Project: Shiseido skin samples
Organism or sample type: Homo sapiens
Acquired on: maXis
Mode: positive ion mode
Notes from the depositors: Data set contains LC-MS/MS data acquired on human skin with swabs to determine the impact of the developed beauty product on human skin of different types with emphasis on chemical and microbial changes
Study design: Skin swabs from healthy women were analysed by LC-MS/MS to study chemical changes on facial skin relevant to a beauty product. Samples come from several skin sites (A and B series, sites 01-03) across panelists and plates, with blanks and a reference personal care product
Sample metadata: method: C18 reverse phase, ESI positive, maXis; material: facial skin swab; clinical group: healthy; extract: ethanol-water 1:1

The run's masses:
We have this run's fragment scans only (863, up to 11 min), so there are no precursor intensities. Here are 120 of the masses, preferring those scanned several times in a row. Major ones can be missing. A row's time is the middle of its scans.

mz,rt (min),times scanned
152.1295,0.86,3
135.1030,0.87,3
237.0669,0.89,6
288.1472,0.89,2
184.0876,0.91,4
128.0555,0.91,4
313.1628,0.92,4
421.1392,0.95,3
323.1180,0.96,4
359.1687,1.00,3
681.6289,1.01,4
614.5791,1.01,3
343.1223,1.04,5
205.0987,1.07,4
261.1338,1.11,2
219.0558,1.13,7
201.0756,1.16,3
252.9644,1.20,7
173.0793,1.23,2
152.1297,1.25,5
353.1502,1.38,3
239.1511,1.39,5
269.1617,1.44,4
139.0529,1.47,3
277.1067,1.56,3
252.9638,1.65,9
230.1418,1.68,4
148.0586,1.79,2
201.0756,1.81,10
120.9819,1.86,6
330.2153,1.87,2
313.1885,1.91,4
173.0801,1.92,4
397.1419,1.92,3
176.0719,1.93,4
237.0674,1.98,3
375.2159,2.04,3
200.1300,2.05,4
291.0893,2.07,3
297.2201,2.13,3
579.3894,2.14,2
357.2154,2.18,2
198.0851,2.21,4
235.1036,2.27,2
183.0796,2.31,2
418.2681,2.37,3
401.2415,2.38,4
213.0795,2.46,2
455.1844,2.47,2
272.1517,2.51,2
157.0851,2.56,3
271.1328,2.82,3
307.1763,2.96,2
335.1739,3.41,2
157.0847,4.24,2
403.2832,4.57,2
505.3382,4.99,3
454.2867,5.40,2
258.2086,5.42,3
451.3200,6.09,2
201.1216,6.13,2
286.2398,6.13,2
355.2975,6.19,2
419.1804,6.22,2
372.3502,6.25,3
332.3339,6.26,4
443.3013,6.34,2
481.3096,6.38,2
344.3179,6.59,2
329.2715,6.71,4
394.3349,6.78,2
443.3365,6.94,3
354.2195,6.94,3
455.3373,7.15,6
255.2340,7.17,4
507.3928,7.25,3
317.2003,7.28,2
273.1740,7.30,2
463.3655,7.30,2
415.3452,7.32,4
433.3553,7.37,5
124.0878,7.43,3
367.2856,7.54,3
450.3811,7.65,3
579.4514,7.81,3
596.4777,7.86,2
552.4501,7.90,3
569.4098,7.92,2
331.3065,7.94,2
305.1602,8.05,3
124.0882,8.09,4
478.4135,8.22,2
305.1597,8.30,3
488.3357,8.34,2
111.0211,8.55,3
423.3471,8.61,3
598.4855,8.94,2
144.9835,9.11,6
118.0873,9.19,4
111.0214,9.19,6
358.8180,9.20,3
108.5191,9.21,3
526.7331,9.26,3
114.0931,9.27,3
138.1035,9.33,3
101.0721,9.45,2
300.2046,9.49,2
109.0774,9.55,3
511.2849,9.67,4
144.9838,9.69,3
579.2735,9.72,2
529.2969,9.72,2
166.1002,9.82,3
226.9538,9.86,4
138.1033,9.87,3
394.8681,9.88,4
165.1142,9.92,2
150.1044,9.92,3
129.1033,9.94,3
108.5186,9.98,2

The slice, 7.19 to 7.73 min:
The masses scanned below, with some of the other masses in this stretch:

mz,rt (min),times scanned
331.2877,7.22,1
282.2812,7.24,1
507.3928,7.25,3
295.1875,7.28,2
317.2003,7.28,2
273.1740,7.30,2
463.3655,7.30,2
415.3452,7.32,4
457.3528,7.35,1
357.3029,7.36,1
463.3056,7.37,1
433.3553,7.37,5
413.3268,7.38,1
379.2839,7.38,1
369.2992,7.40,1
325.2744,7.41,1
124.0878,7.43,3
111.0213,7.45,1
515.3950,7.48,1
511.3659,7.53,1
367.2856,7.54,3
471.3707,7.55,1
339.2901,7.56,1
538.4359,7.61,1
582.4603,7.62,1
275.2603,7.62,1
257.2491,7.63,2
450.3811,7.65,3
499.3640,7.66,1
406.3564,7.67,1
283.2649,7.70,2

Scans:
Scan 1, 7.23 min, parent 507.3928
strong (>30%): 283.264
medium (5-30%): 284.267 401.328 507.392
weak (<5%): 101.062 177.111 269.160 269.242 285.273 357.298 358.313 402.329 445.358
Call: Tentative composition C27H55O8+.
Ranked candidates for C27H54O8 [M+H]+: CCCCCCCCCCCCCCCC(=O)OCCOCC(O)COCCOCCOCCO (in silico) 0.14; not listed 0.86
Annotated peaks: 283.264 C18H35O2+; 401.328 C23H45O5+ (C4H10O3 lost); 445.358 C25H49O6+ (C2H6O2 lost); 507.392 precursor

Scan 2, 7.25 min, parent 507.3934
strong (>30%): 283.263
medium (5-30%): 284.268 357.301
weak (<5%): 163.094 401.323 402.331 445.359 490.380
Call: Tentative composition C27H55O8+.
Ranked candidates for C27H54O8 [M+H]+: CCCCCCCCCCCCCCCC(=O)OCCOCC(O)COCCOCCOCCO (in silico) 0.14; not listed 0.86
Annotated peaks: 283.263 C18H35O2+; 357.301 C21H41O4+ (C6H14O4 lost)

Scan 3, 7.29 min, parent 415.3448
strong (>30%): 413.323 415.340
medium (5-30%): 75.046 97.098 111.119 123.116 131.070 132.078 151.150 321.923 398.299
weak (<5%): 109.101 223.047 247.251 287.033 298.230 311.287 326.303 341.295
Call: Tentative formulas, best first: C24H47O5+, score 0.33. Fragments with one fitting formula: 151.150 C11H19+, 111.119 C8H15+, 75.046 C3H7O2+.

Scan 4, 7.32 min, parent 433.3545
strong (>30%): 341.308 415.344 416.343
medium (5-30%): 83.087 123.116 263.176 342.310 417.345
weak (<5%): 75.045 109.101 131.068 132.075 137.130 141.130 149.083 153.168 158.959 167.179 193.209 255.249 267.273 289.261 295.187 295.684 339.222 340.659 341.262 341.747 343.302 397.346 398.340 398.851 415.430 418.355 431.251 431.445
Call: [M+H]+ of C24H48O6; a weak lead is 3-(2,3-Dihydroxypropoxy)-2-hydroxypropyl stearate, CCCCCCCCCCCCCCCCCC(=O)OCC(O)COCC(O)CO or something close to it. Likely class: Glycerolipids.
Ranked candidates for C24H48O6 [M+H]+: 3-(2,3-Dihydroxypropoxy)-2-hydroxypropyl stearate, CCCCCCCCCCCCCCCCCC(=O)OCC(O)COCC(O)CO 0.34; CC(C)CCCCCCCCCCCCCCC(=O)OCC(O)COCC(O)CO 0.11; [2-(2,3-dihydroxypropoxy)-3-hydroxypropyl] octadecanoate, CCCCCCCCCCCCCCCCCC(=O)OCC(CO)OCC(O)CO 0.03; not listed 0.52
Annotated peaks: 83.087 C6H11+; 123.116 C9H15+; 167.179 C12H23+; 341.308 C21H41O3+ (C3H8O3 lost); 343.302 C24H39O+; 415.344 C24H47O5+ (H2O lost)

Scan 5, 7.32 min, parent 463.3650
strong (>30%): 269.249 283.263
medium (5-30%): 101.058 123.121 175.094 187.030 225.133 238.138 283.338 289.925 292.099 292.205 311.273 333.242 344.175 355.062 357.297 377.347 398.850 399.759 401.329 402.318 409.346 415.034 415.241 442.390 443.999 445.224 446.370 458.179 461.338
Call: The ion is C25H51O7+. This scan alone may not settle the call.

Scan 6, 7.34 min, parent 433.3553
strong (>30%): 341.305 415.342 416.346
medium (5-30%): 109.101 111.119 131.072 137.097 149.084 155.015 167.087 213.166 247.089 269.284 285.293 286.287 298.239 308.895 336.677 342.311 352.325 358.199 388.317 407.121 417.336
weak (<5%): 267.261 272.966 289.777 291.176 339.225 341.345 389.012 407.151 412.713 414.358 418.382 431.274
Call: [M+H]+ of C24H48O6; a weak lead is 3-(2,3-Dihydroxypropoxy)-2-hydroxypropyl stearate, CCCCCCCCCCCCCCCCCC(=O)OCC(O)COCC(O)CO or something close to it. Likely class: Glycerolipids.
Ranked candidates for C24H48O6 [M+H]+: 3-(2,3-Dihydroxypropoxy)-2-hydroxypropyl stearate, CCCCCCCCCCCCCCCCCC(=O)OCC(O)COCC(O)CO 0.33; CC(C)CCCCCCCCCCCCCCC(=O)OCC(O)COCC(O)CO 0.11; [2-(2,3-dihydroxypropoxy)-3-hydroxypropyl] octadecanoate, CCCCCCCCCCCCCCCCCC(=O)OCC(CO)OCC(O)CO 0.03; not listed 0.53
Annotated peaks: 109.101 C8H13+; 131.072 C6H11O3+; 137.097 C9H13O+; 213.166 C16H21+; 269.284 C18H37O+ (C6H12O5 lost); 341.305 C21H41O3+ (C3H8O3 lost); 415.342 C24H47O5+ (H2O lost)

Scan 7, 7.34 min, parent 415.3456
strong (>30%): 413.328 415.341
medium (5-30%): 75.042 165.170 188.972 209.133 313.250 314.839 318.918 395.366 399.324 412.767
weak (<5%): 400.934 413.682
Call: Tentative composition C24H47O5+. This ion alone may not settle the call.

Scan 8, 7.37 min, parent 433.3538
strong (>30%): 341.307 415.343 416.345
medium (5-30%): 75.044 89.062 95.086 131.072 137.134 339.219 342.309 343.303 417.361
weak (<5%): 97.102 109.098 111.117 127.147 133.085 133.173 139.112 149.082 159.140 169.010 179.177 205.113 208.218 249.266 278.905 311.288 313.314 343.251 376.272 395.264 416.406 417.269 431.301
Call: [M+H]+ of C24H48O6; a weak lead is 3-(2,3-Dihydroxypropoxy)-2-hydroxypropyl stearate, CCCCCCCCCCCCCCCCCC(=O)OCC(O)COCC(O)CO or something close to it. Likely class: Glycerolipids.
Ranked candidates for C24H48O6 [M+H]+: 3-(2,3-Dihydroxypropoxy)-2-hydroxypropyl stearate, CCCCCCCCCCCCCCCCCC(=O)OCC(O)COCC(O)CO 0.34; CC(C)CCCCCCCCCCCCCCC(=O)OCC(O)COCC(O)CO 0.11; [2-(2,3-dihydroxypropoxy)-3-hydroxypropyl] octadecanoate, CCCCCCCCCCCCCCCCCC(=O)OCC(CO)OCC(O)CO 0.03; not listed 0.52
Annotated peaks: 75.044 C3H7O2+; 95.086 C7H11+; 131.072 C6H11O3+; 137.134 C10H17+; 341.307 C21H41O3+ (C3H8O3 lost); 343.303 C24H39O+; 415.343 C24H47O5+ (H2O lost)

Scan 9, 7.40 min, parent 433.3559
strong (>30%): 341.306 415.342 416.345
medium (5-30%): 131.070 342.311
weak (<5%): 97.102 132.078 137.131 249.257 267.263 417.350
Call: [M+H]+ of C24H48O6; a weak lead is 3-(2,3-Dihydroxypropoxy)-2-hydroxypropyl stearate, CCCCCCCCCCCCCCCCCC(=O)OCC(O)COCC(O)CO or something close to it. Likely class: Glycerolipids.
Ranked candidates for C24H48O6 [M+H]+: 3-(2,3-Dihydroxypropoxy)-2-hydroxypropyl stearate, CCCCCCCCCCCCCCCCCC(=O)OCC(O)COCC(O)CO 0.34; CC(C)CCCCCCCCCCCCCCC(=O)OCC(O)COCC(O)CO 0.11; [2-(2,3-dihydroxypropoxy)-3-hydroxypropyl] octadecanoate, CCCCCCCCCCCCCCCCCC(=O)OCC(CO)OCC(O)CO 0.03; not listed 0.52
Annotated peaks: 131.070 C6H11O3+; 341.306 C21H41O3+ (C3H8O3 lost); 415.342 C24H47O5+ (H2O lost)

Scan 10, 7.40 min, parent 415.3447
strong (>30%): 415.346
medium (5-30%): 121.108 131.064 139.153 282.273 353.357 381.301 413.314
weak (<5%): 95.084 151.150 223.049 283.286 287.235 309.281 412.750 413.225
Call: Tentative composition C24H47O5+. This ion alone may not settle the call.

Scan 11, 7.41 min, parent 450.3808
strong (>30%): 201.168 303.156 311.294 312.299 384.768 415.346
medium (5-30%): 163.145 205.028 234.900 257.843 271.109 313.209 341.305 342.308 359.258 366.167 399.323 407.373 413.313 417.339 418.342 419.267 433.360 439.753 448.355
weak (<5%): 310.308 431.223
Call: Tentative composition C24H52NO6+. Much of the strong signal is not assigned to this ion.

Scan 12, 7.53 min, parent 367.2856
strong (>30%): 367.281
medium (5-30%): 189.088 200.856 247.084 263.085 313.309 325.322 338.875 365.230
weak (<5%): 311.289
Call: Tentative composition C20H40NaO4+. This ion alone may not settle the call.

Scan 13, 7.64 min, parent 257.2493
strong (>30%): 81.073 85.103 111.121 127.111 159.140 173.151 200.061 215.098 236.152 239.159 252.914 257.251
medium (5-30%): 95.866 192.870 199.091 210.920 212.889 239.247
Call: Fragments with one fitting formula: 159.140 C9H19O2+, 85.103 C6H13+.

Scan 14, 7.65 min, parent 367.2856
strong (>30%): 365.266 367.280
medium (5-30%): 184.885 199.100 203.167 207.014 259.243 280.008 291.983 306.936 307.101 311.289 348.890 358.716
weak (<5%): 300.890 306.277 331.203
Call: Tentative composition C20H40NaO4+. This ion alone may not settle the call.

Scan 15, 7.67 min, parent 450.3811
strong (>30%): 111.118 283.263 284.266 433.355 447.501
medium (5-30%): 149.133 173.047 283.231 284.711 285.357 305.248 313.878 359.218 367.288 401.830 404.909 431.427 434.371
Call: The ion is C24H52NO6+. This scan alone may not settle the call. Much of the strong signal is not assigned to this ion.

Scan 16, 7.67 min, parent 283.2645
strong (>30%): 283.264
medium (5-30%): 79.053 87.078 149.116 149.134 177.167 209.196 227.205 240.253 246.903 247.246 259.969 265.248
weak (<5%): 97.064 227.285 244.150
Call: The ion is C18H35O2+. This scan alone may not settle the call.

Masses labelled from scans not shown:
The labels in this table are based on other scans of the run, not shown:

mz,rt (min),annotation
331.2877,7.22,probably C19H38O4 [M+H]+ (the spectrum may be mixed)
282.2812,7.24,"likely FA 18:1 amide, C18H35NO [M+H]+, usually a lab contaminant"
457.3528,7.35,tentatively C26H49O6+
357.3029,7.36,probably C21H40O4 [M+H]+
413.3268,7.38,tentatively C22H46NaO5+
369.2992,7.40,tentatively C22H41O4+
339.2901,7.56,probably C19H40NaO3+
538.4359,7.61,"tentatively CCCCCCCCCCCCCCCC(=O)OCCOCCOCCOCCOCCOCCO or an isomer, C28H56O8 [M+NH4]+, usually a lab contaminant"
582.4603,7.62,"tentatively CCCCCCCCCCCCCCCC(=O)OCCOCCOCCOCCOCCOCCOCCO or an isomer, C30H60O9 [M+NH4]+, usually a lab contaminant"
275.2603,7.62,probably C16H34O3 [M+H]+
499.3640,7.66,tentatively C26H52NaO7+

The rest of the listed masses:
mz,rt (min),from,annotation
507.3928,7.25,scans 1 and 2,tentatively C27H55O8+
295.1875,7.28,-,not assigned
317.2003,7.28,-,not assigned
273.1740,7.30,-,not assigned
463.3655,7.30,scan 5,probably C25H51O7+
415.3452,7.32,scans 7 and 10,tentatively C24H47O5+
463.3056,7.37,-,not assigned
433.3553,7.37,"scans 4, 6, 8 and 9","tentatively 3-(2,3-Dihydroxypropoxy)-2-hydroxypropyl stearate or an isomer, C24H48O6 [M+H]+, usually a lab contaminant"
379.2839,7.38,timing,probably [M+Na]+ of the molecule that gives 357.3029 (C21H40O4)
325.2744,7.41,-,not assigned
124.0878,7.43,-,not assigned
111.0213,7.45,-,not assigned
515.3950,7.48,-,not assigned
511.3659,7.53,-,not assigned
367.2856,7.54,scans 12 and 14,tentatively C20H40NaO4+
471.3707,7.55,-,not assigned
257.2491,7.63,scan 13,not assigned
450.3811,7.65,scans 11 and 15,tentatively C24H52NO6+ (the spectrum may be mixed)
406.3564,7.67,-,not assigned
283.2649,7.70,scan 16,probably C18H35O2+

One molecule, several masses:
- At 7.36 min, 2 masses probably come from one molecule, C21H40O4: 357.3029 [M+H]+ and 379.2839 [M+Na]+.